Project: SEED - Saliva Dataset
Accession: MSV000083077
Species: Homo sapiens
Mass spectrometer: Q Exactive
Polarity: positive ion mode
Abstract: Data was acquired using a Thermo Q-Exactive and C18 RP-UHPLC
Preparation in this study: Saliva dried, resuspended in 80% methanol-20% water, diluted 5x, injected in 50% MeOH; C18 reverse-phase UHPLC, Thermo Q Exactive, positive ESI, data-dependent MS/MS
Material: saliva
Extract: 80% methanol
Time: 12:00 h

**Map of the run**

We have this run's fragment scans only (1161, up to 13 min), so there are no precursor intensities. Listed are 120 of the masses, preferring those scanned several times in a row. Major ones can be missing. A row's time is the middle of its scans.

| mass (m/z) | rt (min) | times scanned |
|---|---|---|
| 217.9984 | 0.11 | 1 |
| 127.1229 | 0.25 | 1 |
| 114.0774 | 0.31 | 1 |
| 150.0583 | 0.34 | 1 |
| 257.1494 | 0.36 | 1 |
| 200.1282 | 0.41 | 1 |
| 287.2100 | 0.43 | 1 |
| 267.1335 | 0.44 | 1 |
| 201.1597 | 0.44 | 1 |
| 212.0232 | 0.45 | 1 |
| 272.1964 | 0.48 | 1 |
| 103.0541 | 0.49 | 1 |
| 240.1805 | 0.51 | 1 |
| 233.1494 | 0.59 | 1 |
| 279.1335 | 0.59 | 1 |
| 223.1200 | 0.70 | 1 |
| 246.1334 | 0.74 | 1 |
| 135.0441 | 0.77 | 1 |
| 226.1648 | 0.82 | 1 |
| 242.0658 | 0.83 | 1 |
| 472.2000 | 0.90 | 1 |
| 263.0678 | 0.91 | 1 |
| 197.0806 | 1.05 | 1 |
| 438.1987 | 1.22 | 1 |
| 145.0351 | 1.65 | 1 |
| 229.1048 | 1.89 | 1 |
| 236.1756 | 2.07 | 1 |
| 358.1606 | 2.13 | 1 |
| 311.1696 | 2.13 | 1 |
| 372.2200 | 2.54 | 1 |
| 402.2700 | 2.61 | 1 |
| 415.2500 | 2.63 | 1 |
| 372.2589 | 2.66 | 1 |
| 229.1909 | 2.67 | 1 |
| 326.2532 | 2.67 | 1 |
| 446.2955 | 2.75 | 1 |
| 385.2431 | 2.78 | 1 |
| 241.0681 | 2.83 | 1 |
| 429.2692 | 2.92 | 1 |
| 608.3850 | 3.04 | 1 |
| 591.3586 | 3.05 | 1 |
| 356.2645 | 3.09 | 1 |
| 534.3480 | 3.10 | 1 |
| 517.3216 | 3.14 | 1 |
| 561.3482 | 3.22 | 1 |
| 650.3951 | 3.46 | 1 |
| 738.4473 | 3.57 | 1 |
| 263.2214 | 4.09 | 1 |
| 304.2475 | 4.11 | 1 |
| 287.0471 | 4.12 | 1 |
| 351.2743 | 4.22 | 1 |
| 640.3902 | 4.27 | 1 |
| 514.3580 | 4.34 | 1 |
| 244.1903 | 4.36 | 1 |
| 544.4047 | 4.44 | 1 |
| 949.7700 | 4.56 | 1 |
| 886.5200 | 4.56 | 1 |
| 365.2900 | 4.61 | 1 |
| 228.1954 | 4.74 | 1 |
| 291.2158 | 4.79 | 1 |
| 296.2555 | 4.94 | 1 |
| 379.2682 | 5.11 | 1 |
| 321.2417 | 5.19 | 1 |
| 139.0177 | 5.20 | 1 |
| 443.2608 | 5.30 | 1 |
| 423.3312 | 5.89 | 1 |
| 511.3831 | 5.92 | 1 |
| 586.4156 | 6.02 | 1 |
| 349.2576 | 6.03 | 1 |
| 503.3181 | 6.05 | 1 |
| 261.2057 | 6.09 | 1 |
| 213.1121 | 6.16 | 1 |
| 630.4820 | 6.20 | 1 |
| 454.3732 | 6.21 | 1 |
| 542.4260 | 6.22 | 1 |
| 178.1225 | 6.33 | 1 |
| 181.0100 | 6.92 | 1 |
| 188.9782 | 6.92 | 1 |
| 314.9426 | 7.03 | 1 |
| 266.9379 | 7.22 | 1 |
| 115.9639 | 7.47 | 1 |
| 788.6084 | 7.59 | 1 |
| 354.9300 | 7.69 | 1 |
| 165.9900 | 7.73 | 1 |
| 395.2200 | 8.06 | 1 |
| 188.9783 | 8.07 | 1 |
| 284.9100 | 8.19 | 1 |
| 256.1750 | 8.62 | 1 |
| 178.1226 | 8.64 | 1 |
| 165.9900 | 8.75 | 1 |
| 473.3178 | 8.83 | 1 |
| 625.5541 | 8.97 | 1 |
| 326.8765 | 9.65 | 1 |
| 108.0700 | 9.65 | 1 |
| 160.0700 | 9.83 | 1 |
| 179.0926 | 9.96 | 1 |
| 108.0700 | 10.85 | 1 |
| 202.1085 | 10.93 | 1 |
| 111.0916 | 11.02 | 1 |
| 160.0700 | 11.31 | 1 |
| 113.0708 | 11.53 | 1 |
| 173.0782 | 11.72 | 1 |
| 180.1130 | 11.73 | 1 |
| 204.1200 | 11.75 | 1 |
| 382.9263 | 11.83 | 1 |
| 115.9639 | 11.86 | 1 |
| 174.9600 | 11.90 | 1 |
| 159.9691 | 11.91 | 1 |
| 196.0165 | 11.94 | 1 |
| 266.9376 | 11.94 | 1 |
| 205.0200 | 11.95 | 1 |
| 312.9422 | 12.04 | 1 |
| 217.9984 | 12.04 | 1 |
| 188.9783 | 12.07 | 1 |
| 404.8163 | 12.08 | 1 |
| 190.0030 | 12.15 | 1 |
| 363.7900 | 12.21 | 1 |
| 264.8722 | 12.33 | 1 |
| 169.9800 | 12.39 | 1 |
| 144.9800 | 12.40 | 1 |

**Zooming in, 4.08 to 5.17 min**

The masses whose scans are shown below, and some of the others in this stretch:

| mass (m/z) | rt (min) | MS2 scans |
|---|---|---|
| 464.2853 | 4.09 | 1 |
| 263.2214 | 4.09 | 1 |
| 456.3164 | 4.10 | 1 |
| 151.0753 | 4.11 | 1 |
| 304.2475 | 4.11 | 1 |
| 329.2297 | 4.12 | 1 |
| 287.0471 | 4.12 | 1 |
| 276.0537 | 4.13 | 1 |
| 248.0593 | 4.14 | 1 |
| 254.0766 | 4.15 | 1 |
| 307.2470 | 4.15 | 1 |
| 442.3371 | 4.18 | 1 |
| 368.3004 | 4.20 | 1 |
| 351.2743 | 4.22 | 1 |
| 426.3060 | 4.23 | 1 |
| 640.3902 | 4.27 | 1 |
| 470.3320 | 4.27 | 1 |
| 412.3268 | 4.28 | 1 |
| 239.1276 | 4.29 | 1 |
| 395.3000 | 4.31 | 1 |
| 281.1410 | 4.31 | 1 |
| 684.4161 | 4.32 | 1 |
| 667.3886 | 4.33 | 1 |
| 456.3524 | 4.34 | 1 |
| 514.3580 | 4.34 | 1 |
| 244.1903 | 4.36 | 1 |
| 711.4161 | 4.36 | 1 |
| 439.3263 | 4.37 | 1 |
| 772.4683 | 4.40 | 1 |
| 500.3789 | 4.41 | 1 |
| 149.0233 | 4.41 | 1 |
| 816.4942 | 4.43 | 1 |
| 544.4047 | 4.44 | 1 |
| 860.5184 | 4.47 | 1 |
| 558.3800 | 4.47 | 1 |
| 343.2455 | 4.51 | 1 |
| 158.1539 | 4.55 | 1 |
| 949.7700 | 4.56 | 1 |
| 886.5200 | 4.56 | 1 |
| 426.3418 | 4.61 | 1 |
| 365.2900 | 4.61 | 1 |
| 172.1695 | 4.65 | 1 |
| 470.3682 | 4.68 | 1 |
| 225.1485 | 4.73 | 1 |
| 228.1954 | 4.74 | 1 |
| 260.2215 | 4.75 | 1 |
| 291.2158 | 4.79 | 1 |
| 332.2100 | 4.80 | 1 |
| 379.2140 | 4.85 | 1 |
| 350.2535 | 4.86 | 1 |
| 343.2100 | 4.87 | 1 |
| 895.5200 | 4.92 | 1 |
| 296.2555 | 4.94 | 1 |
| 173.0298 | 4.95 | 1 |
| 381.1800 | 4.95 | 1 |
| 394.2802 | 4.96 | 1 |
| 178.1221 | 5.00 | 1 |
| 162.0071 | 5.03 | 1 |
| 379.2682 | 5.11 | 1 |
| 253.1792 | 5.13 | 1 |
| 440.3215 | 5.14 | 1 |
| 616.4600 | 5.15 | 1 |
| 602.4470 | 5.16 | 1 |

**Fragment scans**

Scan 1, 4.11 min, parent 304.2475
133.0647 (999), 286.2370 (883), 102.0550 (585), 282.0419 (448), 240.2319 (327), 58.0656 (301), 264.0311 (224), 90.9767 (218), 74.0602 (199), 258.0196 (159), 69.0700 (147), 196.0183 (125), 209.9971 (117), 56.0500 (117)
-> Tentative composition C16H34NO4+. Estimated probability 0.88.
Assigned peaks:
56.0500 C3H6N+
58.0656 C3H8N+
69.0700 C5H9+
74.0602 C3H8NO+
102.0550 C4H8NO2+
133.0647 C9H9O+
240.2319 C15H30NO+ (loss of CH2O2 + H2O)
286.2370 C16H32NO3+ (loss of H2O)
Possible structures for C16H33NO4 [M+H]+ (probability):
3-hydroxy-2-(2-hydroxydodecylamino)butanoic acid, CCCCCCCCCCC(O)CNC(C(=O)O)C(C)O, p=0.10
N-[1,3-dihydroxy-2-(hydroxymethyl)propan-2-yl]dodecanamide, CCCCCCCCCCCC(=O)NC(CO)(CO)CO, p=0.06
not listed, p=0.84

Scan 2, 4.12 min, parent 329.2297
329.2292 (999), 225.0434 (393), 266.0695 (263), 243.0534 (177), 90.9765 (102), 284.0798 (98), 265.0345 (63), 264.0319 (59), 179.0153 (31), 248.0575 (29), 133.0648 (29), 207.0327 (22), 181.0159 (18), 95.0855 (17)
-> The ion is C16H34NaO5+. This ion alone may not settle the call.

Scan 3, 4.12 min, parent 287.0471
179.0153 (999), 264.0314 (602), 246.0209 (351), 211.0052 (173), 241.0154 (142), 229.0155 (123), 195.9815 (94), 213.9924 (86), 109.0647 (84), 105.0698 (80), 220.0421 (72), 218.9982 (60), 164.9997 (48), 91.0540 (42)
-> Likely iron adduct ion: FeC13H15N2O2+. Estimated probability 0.63.

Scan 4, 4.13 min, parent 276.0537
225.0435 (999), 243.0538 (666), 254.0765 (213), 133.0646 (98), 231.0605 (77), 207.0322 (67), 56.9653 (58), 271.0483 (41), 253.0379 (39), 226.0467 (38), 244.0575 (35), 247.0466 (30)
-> Reads as siloxane background ion. Estimated probability 0.95.

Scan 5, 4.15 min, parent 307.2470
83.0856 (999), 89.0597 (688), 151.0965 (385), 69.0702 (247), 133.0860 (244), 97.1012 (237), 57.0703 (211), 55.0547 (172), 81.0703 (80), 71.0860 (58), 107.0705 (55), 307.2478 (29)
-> C16H35O5+; most likely C16H34O5 as [M+H]+. No structure assigned. Estimated probability 0.92.
Assigned peaks:
55.0547 C4H7+
57.0703 C4H9+
69.0702 C5H9+
71.0860 C5H11+
81.0703 C6H9+
83.0856 C6H11+
89.0597 C4H9O2+
97.1012 C7H13+
107.0705 C4H11O3+
133.0860 C6H13O3+ (loss of C10H22O2)
151.0965 C6H15O4+ (loss of C10H20O)
307.2478 C16H35O5+ precursor
Possible structures for C16H34O5 [M+H]+ (probability):
10-[2-[2-(2-hydroxyethoxy)ethoxy]ethoxy]decan-1-ol, OCCCCCCCCCCOCCOCCOCCO (in silico), p=0.13
not listed, p=0.87

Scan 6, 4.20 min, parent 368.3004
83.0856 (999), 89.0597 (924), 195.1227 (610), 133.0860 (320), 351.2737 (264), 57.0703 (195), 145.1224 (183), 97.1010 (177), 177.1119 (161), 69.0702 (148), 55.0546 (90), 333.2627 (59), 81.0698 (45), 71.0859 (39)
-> C18H42NO6+; most likely C18H38O6 as [M+NH4]+. No structure assigned. Estimated probability 0.99.
Assigned peaks:
55.0546 C4H7+
57.0703 C4H9+
69.0702 C5H9+
81.0698 C6H9+
83.0856 C6H11+
89.0597 C4H9O2+
97.1010 C7H13+
133.0860 C6H13O3+
145.1224 C8H17O2+
177.1119 C8H17O4+
195.1227 C8H19O5+ (loss of C10H23NO)
333.2627 C18H37O5+ (loss of H2O + NH3)
351.2737 C18H39O6+ (loss of NH3)
Possible structures for C18H38O6 [M+NH4]+ (probability):
OCCCCCCCCCCOCCOCCOCCOCCO (in silico), p=0.08
1-[2-[2-[2-(2-hydroxyethoxy)ethoxy]ethoxy]ethoxy]decan-2-ol, CCCCCCCCC(O)COCCOCCOCCOCCO, p=0.03
not listed, p=0.89

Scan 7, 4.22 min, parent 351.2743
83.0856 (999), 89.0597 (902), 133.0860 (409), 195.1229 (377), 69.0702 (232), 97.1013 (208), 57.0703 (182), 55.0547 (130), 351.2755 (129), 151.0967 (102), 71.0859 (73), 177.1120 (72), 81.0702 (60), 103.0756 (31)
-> Appears at about the same time as scan 6, and together they fit one molecule, C18H38O6, as [M+NH4]+ there and [M+H]+ here. So this ion is probably C18H39O6+.
Assigned peaks:
55.0547 C4H7+
57.0703 C4H9+
69.0702 C5H9+
71.0859 C5H11+
81.0702 C6H9+
83.0856 C6H11+
89.0597 C4H9O2+
97.1013 C7H13+
133.0860 C6H13O3+
151.0967 C6H15O4+
177.1120 C8H17O4+ (loss of C10H22O2)
195.1229 C8H19O5+ (loss of C10H20O)
351.2755 C18H39O6+ precursor
Possible structures for C18H38O6 [M+H]+ (probability):
OCCCCCCCCCCOCCOCCOCCOCCO (in silico), p=0.16
1-[2-[2-[2-(2-hydroxyethoxy)ethoxy]ethoxy]ethoxy]decan-2-ol, CCCCCCCCC(O)COCCOCCOCCOCCO, p=0.03
not listed, p=0.81

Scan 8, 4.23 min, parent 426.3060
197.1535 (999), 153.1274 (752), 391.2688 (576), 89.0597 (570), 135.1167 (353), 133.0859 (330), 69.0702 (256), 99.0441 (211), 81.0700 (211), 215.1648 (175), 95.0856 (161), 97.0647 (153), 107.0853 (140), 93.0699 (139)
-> C20H44NO8+; most likely C20H40O8 as [M+NH4]+. No structure assigned. Estimated probability 0.97.
Assigned peaks:
69.0702 C5H9+
81.0700 C6H9+
89.0597 C4H9O2+
93.0699 C7H9+
95.0856 C7H11+
97.0647 C6H9O+
99.0441 C5H7O2+
107.0853 C8H11+
133.0859 C6H13O3+
135.1167 C10H15+
153.1274 C10H17O+
197.1535 C12H21O2+
215.1648 C12H23O3+
391.2688 C20H39O7+ (loss of H2O + NH3)
Possible structures for C20H40O8 [M+NH4]+ (probability):
O=C(CCCCCCCCCO)OCCOCCOCCOCCOCCO (in silico), p=0.11
not listed, p=0.89

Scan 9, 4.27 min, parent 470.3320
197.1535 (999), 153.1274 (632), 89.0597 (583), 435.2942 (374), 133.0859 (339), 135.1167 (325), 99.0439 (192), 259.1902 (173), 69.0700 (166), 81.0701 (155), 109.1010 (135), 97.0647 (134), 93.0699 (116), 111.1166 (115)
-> C22H48NO9+; most likely C22H44O9 as [M+NH4]+. No structure assigned. Estimated probability 0.98.
Assigned peaks:
69.0700 C5H9+
81.0701 C6H9+
89.0597 C4H9O2+
93.0699 C7H9+
97.0647 C6H9O+
99.0439 C5H7O2+
109.1010 C8H13+
111.1166 C8H15+
133.0859 C6H13O3+
135.1167 C10H15+
153.1274 C10H17O+
197.1535 C12H21O2+
435.2942 C22H43O8+ (loss of H2O + NH3)
Possible structures for C22H44O9 [M+NH4]+ (probability):
O=C(CCCCCCCCCO)OCCOCCOCCOCCOCCOCCO (in silico), p=0.12
not listed, p=0.88

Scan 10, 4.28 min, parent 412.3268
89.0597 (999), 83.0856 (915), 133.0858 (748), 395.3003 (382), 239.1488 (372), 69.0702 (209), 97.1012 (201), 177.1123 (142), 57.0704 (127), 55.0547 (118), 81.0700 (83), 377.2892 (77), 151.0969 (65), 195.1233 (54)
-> C20H46NO7+; most likely C20H42O7 as [M+NH4]+. No structure assigned. Estimated probability 0.98. Class: Organooxygen compounds.
Assigned peaks:
55.0547 C4H7+
57.0704 C4H9+
69.0702 C5H9+
81.0700 C6H9+
83.0856 C6H11+
89.0597 C4H9O2+
97.1012 C7H13+
133.0858 C6H13O3+
151.0969 C6H15O4+
177.1123 C8H17O4+
195.1233 C8H19O5+
239.1488 C10H23O6+ (loss of C10H23NO)
377.2892 C20H41O6+ (loss of H2O + NH3)
395.3003 C20H43O7+ (loss of NH3)
Possible structures for C20H42O7 [M+NH4]+ (probability):
OCCCCCCCCCCOCCOCCOCCOCCOCCO (in silico), p=0.09
CCCCCCCCC(O)COCCOCCOCCOCCOCCO, p=0.07
not listed, p=0.84

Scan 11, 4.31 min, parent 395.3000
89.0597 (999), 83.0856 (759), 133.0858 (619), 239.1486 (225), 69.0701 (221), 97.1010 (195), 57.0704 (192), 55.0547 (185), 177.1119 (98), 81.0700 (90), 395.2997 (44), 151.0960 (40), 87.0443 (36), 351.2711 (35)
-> Comes out with scan 10, and the two masses fit one molecule, C20H42O7, as [M+NH4]+ there and [M+H]+ here. That would make the ion C20H43O7+.
Assigned peaks:
55.0547 C4H7+
57.0704 C4H9+
69.0701 C5H9+
81.0700 C6H9+
83.0856 C6H11+
89.0597 C4H9O2+
97.1010 C7H13+
133.0858 C6H13O3+
177.1119 C8H17O4+
239.1486 C10H23O6+ (loss of C10H20O)
395.2997 C20H43O7+ precursor
Possible structures for C20H42O7 [M+H]+ (probability):
OCCCCCCCCCCOCCOCCOCCOCCOCCO (in silico), p=0.16
CCCCCCCCC(O)COCCOCCOCCOCCOCCO, p=0.04
not listed, p=0.80

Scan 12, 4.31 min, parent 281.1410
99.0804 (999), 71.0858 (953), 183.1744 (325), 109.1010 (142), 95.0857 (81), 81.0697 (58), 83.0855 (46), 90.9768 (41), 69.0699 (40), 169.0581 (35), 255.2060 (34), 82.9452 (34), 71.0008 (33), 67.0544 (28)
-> Candidate ion formulas, none certain: C12H25O5S+ 0.69. Top candidate: [M+H]+ of C12H24O5S. Under C12H25O5S+: peaks explained: 183.1744 C12H23O+, 109.1010 C8H13+, 99.0804 C6H11O+, 95.0857 C7H11+, 83.0855 C6H11+, 81.0697 C6H9+, 71.0858 C5H11+, 69.0699 C5H9+. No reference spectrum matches.

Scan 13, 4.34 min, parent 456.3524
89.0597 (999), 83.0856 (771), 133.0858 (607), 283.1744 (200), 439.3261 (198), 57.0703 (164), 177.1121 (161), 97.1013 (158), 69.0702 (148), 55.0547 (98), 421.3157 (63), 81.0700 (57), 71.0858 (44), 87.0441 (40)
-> C22H50NO8+; most likely C22H46O8 as [M+NH4]+. No structure assigned. Estimated probability 0.99. Class: Organooxygen compounds.
Assigned peaks:
55.0547 C4H7+
57.0703 C4H9+
69.0702 C5H9+
71.0858 C5H11+
81.0700 C6H9+
83.0856 C6H11+
89.0597 C4H9O2+
97.1013 C7H13+
133.0858 C6H13O3+
177.1121 C8H17O4+
283.1744 C12H27O7+ (loss of C10H23NO)
421.3157 C22H45O7+ (loss of H2O + NH3)
439.3261 C22H47O8+ (loss of NH3)

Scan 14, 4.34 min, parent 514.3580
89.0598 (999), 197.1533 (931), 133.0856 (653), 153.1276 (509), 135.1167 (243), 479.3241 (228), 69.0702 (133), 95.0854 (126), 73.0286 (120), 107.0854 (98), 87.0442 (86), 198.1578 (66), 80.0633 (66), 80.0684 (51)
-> C24H52NO10+; most likely C24H48O10 as [M+NH4]+. No structure assigned. Estimated probability 0.95.
Assigned peaks:
69.0702 C5H9+
73.0286 C3H5O2+
87.0442 C4H7O2+
89.0598 C4H9O2+
95.0854 C7H11+
107.0854 C8H11+
133.0856 C6H13O3+
135.1167 C10H15+
153.1276 C10H17O+
197.1533 C12H21O2+
Possible structures for C24H48O10 [M+NH4]+ (probability):
O=C(CCCCCCCCCO)OCCOCCOCCOCCOCCOCCOCCO (in silico), p=0.12
not listed, p=0.88

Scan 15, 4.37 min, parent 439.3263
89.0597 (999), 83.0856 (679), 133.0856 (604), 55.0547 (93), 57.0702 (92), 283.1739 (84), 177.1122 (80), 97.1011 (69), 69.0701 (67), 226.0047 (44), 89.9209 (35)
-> Elutes with scan 13, and the two masses fit one molecule, C22H46O8, as [M+NH4]+ there and [M+H]+ here. That would make the ion C22H47O8+.
Assigned peaks:
55.0547 C4H7+
57.0702 C4H9+
69.0701 C5H9+
83.0856 C6H11+
89.0597 C4H9O2+
97.1011 C7H13+
133.0856 C6H13O3+
177.1122 C8H17O4+
283.1739 C12H27O7+ (loss of C10H20O)
Possible structures for C22H46O8 [M+H]+ (probability):
OCCCCCCCCCCOCCOCCOCCOCCOCCOCCO (in silico), p=0.09
CCCCCCCCC(O)COCCOCCOCCOCCOCCOCCO, p=0.09
not listed, p=0.82

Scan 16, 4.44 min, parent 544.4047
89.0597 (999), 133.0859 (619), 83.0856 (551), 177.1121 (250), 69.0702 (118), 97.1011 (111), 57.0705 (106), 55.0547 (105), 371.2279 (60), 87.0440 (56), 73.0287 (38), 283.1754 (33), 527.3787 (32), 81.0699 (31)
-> C26H58NO10+; most likely C26H54O10 as [M+NH4]+. No structure assigned. Estimated probability 0.98.
Assigned peaks:
55.0547 C4H7+
57.0705 C4H9+
69.0702 C5H9+
83.0856 C6H11+
87.0440 C4H7O2+
89.0597 C4H9O2+
97.1011 C7H13+
133.0859 C6H13O3+
177.1121 C8H17O4+
371.2279 C16H35O9+ (loss of C10H23NO)
Possible structures for C26H54O10 [M+NH4]+ (probability):
CCCCCCCCC(O)COCCOCCOCCOCCOCCOCCOCCOCCO, p=0.34
OCCCCCCCCCCOCCOCCOCCOCCOCCOCCOCCOCCO (in silico), p=0.05
not listed, p=0.61

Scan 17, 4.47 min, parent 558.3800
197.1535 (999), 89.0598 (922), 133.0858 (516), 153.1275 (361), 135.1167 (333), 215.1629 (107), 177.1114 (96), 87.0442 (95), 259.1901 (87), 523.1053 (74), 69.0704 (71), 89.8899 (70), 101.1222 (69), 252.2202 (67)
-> Small ions: 153.1275 C10H17O+, 135.1167 C10H15+, 133.0858 C6H13O3+, 89.0598 C4H9O2+, 87.0442 C4H7O2+, 69.0704 C5H9+. Formula: undetermined. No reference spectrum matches.

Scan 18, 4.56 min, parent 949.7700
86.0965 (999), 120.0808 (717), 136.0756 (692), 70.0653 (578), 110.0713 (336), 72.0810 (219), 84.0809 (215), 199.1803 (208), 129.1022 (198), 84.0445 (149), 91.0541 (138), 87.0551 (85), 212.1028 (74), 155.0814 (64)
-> Small ions: 155.0814 C7H11N2O2+, 136.0756 C8H10NO+, 129.1022 C6H13N2O+, 120.0808 C8H10N+, 110.0713 C5H8N3+, 91.0541 C7H7+, 87.0551 C3H7N2O+, 86.0965 C5H12N+, 84.0809 C5H10N+, 84.0445 C4H6NO+, 72.0810 C4H10N+, 70.0653 C4H8N+. Formula: undetermined. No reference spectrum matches.

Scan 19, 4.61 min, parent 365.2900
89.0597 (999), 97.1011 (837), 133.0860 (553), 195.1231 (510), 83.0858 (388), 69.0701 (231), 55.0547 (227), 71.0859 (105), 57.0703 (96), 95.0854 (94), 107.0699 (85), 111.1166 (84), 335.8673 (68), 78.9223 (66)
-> C19H41O6+; most likely C19H40O6 as [M+H]+. No structure assigned. Estimated probability 0.99.
Assigned peaks:
55.0547 C4H7+
57.0703 C4H9+
69.0701 C5H9+
71.0859 C5H11+
83.0858 C6H11+
89.0597 C4H9O2+
95.0854 C7H11+
97.1011 C7H13+
107.0699 C4H11O3+
111.1166 C8H15+
133.0860 C6H13O3+
195.1231 C8H19O5+ (loss of C11H22O)
Possible structures for C19H40O6 [M+H]+ (probability):
CCCCCCCCCC(O)COCCOCCOCCOCCO, p=0.16
OCCCCCCCCCCCOCCOCCOCCOCCO (in silico), p=0.04
not listed, p=0.80

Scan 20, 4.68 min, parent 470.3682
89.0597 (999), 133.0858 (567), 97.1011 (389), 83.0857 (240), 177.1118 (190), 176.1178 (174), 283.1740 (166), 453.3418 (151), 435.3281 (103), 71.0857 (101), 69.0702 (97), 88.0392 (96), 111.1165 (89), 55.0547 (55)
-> C23H52NO8+; most likely C23H48O8 as [M+NH4]+. No structure assigned. Estimated probability 0.98.
Assigned peaks:
55.0547 C4H7+
69.0702 C5H9+
71.0857 C5H11+
83.0857 C6H11+
89.0597 C4H9O2+
97.1011 C7H13+
111.1165 C8H15+
133.0858 C6H13O3+
177.1118 C8H17O4+
283.1740 C12H27O7+ (loss of C11H25NO)
453.3418 C23H49O8+ (loss of NH3)
Possible structures for C23H48O8 [M+NH4]+ (probability):
CCCCCCCCCC(O)COCCOCCOCCOCCOCCOCCO, p=0.26
OCCCCCCCCCCCOCCOCCOCCOCCOCCOCCO (in silico), p=0.09
not listed, p=0.65

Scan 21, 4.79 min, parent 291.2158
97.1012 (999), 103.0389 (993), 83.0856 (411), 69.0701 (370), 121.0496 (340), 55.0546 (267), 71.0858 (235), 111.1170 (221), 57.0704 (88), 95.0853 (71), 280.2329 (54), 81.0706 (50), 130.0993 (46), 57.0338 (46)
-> C15H31O5+; most likely C15H30O5 as [M+H]+. No structure assigned. Estimated probability 0.72.
Assigned peaks:
55.0546 C4H7+
57.0338 C3H5O+
57.0704 C4H9+
69.0701 C5H9+
71.0858 C5H11+
81.0706 C6H9+
83.0856 C6H11+
95.0853 C7H11+
97.1012 C7H13+ (loss of C8H18O5)
103.0389 C4H7O3+ (loss of C11H24O2)
111.1170 C8H15+ (loss of C7H16O5)
121.0496 C4H9O4+ (loss of C11H22O)

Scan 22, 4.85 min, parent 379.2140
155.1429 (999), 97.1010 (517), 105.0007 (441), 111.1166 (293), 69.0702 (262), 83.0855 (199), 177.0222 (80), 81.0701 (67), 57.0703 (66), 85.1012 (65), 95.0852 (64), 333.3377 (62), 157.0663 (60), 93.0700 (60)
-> Small ions: 155.1429 C10H19O+, 111.1166 C8H15+, 97.1010 C7H13+, 95.0852 C7H11+, 93.0700 C7H9+, 85.1012 C6H13+, 83.0855 C6H11+, 81.0701 C6H9+, 69.0702 C5H9+, 57.0703 C4H9+. Candidate ion formulas, none certain: C18H35O6S+ 0.09. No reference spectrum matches.

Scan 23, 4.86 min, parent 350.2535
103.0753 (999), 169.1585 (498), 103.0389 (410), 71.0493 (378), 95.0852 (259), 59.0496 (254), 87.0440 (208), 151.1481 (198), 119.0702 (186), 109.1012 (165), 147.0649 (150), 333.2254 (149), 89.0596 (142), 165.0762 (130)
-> The ion is C17H36NO6+. Estimated probability 0.91.
Assigned peaks:
59.0496 C3H7O+
71.0493 C4H7O+
87.0440 C4H7O2+
89.0596 C4H9O2+
95.0852 C7H11+
103.0389 C4H7O3+
103.0753 C5H11O2+
109.1012 C8H13+
119.0702 C5H11O3+
147.0649 C6H11O4+
151.1481 C11H19+
165.0762 C6H13O5+ (loss of C11H23NO)
169.1585 C11H21O+ (loss of C6H15NO5)

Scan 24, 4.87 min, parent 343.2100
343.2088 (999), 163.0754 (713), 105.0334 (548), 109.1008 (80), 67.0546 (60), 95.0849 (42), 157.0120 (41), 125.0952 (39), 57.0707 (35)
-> Small ions: 109.1008 C8H13+, 95.0849 C7H11+, 67.0546 C5H7+. Candidate ion formulas, none certain: C18H31O6+ 0.35. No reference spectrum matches.

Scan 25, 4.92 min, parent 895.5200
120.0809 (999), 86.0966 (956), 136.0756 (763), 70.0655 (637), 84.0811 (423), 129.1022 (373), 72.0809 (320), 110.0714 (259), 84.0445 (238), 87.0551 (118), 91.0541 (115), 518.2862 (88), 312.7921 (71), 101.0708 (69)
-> Small ions: 136.0756 C8H10NO+, 129.1022 C6H13N2O+, 120.0809 C8H10N+, 110.0714 C5H8N3+, 101.0708 C4H9N2O+, 91.0541 C7H7+, 87.0551 C3H7N2O+, 86.0966 C5H12N+, 84.0811 C5H10N+, 84.0445 C4H6NO+, 72.0809 C4H10N+, 70.0655 C4H8N+. Formula: undetermined. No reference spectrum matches.

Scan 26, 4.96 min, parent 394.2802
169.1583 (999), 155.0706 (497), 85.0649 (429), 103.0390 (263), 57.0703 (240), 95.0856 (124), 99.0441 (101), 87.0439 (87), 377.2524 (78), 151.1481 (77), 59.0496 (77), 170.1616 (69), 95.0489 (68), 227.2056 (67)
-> Candidate ion formulas, none certain: C19H40NO7+ 0.89. Top candidate: [M+NH4]+ of C19H36O7. Under C19H40NO7+: assigned product ions: 377.2524 C19H37O7+, 169.1583 C11H21O+, 155.0706 C8H11O3+, 151.1481 C11H19+, 103.0390 C4H7O3+, 99.0441 C5H7O2+, 95.0856 C7H11+, 95.0489 C6H7O+, 87.0439 C4H7O2+, 85.0649 C5H9O+, 59.0496 C3H7O+, 57.0703 C4H9+. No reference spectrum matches.

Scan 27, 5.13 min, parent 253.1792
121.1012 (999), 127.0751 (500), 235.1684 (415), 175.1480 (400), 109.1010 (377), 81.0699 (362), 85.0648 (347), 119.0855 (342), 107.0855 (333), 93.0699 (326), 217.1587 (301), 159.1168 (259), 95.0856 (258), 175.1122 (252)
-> C15H25O3+; most likely C15H24O3 as [M+H]+. No structure assigned. Estimated probability 0.93.
Assigned peaks:
81.0699 C6H9+ (loss of C9H16O3)
85.0648 C5H9O+ (loss of C10H16O2)
93.0699 C7H9+ (loss of C8H16O3)
95.0856 C7H11+ (loss of C8H14O3)
107.0855 C8H11+ (loss of C7H14O3)
109.1010 C8H13+ (loss of C7H12O3)
119.0855 C9H11+ (loss of C6H14O3)
121.1012 C9H13+ (loss of C6H12O3)
127.0751 C7H11O2+ (loss of C8H14O)
159.1168 C12H15+
175.1122 C12H15O+
175.1480 C13H19+ (loss of C2H6O3)
217.1587 C15H21O+ (loss of 2 H2O)
235.1684 C15H23O2+ (loss of H2O)
Possible structures for C15H24O3 [M+H]+ (probability):
tricinonoic acid, C=C(C=CC(CCC(C)=O)C(C)C)CCC(=O)O, p=0.15
7-methylidene-10-oxo-4-propan-2-ylundec-5-enoic acid, C=C(C=CC(CCC(=O)O)C(C)C)CCC(C)=O, p=0.08
not listed, p=0.77

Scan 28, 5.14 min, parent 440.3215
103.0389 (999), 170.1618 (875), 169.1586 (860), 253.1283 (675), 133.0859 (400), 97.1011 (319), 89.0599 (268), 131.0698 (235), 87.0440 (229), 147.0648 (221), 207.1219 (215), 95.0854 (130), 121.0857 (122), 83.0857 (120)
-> C21H46NO8+; most likely C21H42O8 as [M+NH4]+. No structure assigned. Estimated probability 0.93.
Assigned peaks:
83.0857 C6H11+
87.0440 C4H7O2+
89.0599 C4H9O2+
95.0854 C7H11+
97.1011 C7H13+
103.0389 C4H7O3+
121.0857 C5H13O3+
131.0698 C6H11O3+
133.0859 C6H13O3+
147.0648 C6H11O4+
169.1586 C11H21O+
207.1219 C9H19O5+
253.1283 C10H21O7+ (loss of C11H25NO)

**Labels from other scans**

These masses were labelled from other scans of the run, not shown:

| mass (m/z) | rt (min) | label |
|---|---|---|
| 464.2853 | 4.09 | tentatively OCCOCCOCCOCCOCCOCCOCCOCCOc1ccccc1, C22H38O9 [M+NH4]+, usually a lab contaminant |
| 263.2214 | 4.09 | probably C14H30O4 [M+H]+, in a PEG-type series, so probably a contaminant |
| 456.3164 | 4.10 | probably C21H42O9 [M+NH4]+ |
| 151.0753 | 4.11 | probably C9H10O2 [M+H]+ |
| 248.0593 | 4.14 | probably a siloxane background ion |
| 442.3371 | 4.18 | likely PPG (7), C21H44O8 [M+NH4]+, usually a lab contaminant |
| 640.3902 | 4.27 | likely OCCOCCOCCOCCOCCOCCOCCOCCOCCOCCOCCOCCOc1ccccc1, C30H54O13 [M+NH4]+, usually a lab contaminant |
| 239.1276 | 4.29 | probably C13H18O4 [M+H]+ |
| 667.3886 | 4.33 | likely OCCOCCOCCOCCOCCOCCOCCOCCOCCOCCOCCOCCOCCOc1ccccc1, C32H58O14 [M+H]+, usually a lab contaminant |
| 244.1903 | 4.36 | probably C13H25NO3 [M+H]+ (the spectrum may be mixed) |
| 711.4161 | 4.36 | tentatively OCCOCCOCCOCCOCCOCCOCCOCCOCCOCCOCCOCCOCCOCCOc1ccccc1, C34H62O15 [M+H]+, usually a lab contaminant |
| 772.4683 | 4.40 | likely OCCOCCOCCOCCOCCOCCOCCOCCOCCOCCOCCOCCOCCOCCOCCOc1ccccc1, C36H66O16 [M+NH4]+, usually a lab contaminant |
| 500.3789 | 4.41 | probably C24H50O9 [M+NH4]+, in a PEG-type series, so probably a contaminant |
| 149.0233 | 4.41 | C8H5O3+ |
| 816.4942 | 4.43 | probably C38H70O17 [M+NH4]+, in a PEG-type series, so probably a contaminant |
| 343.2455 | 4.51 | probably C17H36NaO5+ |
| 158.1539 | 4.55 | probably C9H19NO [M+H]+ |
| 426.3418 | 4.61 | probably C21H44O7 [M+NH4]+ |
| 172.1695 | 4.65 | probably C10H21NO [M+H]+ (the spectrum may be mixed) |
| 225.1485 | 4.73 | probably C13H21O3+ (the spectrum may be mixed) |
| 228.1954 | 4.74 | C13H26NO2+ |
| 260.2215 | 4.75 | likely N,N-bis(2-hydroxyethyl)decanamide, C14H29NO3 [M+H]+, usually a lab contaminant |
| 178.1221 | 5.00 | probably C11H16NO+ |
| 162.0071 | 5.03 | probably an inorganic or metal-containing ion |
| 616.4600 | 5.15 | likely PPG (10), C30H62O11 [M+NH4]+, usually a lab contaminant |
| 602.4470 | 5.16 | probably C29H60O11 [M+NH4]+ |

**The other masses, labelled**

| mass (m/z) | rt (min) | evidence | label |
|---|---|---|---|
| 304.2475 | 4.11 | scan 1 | tentatively C16H34NO4+ |
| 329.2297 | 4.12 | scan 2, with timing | probably [M+Na]+ of the molecule that gives 307.2470 (C16H34O5), in a PEG-type series, so probably a contaminant |
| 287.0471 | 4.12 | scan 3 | probably an iron adduct ion |
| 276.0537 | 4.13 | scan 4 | probably a siloxane background ion |
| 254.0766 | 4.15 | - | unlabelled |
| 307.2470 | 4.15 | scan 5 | probably C16H34O5 [M+H]+, in a PEG-type series, so probably a contaminant |
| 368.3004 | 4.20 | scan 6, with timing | probably [M+NH4]+ of the molecule that gives 351.2743 (C18H38O6), in a PEG-type series, so probably a contaminant |
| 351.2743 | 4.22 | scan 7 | probably C18H38O6 [M+H]+, in a PEG-type series, so probably a contaminant |
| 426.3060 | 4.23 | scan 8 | probably C20H40O8 [M+NH4]+, in a PEG-type series, so probably a contaminant |
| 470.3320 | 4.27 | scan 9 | probably C22H44O9 [M+NH4]+, in a PEG-type series, so probably a contaminant |
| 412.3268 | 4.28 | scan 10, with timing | probably [M+NH4]+ of the molecule that gives 395.3000 (C20H42O7), in a PEG-type series, so probably a contaminant |
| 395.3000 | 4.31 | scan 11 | probably C20H42O7 [M+H]+, in a PEG-type series, so probably a contaminant |
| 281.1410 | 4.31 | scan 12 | unlabelled |
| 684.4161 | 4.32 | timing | probably [M+NH4]+ of the molecule that gives 667.3886 (C32H58O14), usually a lab contaminant |
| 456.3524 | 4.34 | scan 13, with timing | probably [M+NH4]+ of the molecule that gives 439.3263 (C22H46O8), in a PEG-type series, so probably a contaminant |
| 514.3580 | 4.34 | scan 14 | probably C24H48O10 [M+NH4]+, in a PEG-type series, so probably a contaminant |
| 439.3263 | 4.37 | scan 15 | probably C22H46O8 [M+H]+, in a PEG-type series, so probably a contaminant |
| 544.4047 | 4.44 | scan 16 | probably C26H54O10 [M+NH4]+, in a PEG-type series, so probably a contaminant |
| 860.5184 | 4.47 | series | probably a PEG-type polymer or detergent, in a series with steps of C2H4O |
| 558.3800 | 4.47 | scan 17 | unlabelled |
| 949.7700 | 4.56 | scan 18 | unlabelled |
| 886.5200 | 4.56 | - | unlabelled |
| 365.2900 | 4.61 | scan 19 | probably C19H40O6 [M+H]+ |
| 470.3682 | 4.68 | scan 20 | probably C23H48O8 [M+NH4]+ |
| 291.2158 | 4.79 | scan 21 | probably C15H30O5 [M+H]+ |
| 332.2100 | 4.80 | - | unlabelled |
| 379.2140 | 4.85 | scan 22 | unlabelled |
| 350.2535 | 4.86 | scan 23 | C17H36NO6+ |
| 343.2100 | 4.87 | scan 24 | unlabelled |
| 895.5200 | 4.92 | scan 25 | unlabelled |
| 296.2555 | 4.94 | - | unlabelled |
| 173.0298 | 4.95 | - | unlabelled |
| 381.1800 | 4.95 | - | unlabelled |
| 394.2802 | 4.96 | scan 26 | unlabelled |
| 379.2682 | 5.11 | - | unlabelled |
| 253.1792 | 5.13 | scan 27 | probably C15H24O3 [M+H]+ |
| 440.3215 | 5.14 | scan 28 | probably C21H42O8 [M+NH4]+ |

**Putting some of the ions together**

- At 4.15 min, 2 masses probably come from one molecule, C16H34O5, in a PEG-type series, so probably a contaminant: 307.2470 [M+H]+ and 329.2297 [M+Na]+.
- At 4.22 min, 2 masses probably come from one molecule, C18H38O6, in a PEG-type series, so probably a contaminant: 351.2743 [M+H]+ and 368.3004 [M+NH4]+.
- At 4.31 min, 2 masses probably come from one molecule, C20H42O7, in a PEG-type series, so probably a contaminant: 395.3000 [M+H]+ and 412.3268 [M+NH4]+.
- At 4.33 min, 2 masses probably come from one molecule, likely OCCOCCOCCOCCOCCOCCOCCOCCOCCOCCOCCOCCOCCOc1ccccc1 (C32H58O14), usually a lab contaminant: 667.3886 [M+H]+ and 684.4161 [M+NH4]+.
- At 4.37 min, 2 masses probably come from one molecule, C22H46O8, in a PEG-type series, so probably a contaminant: 439.3263 [M+H]+ and 456.3524 [M+NH4]+.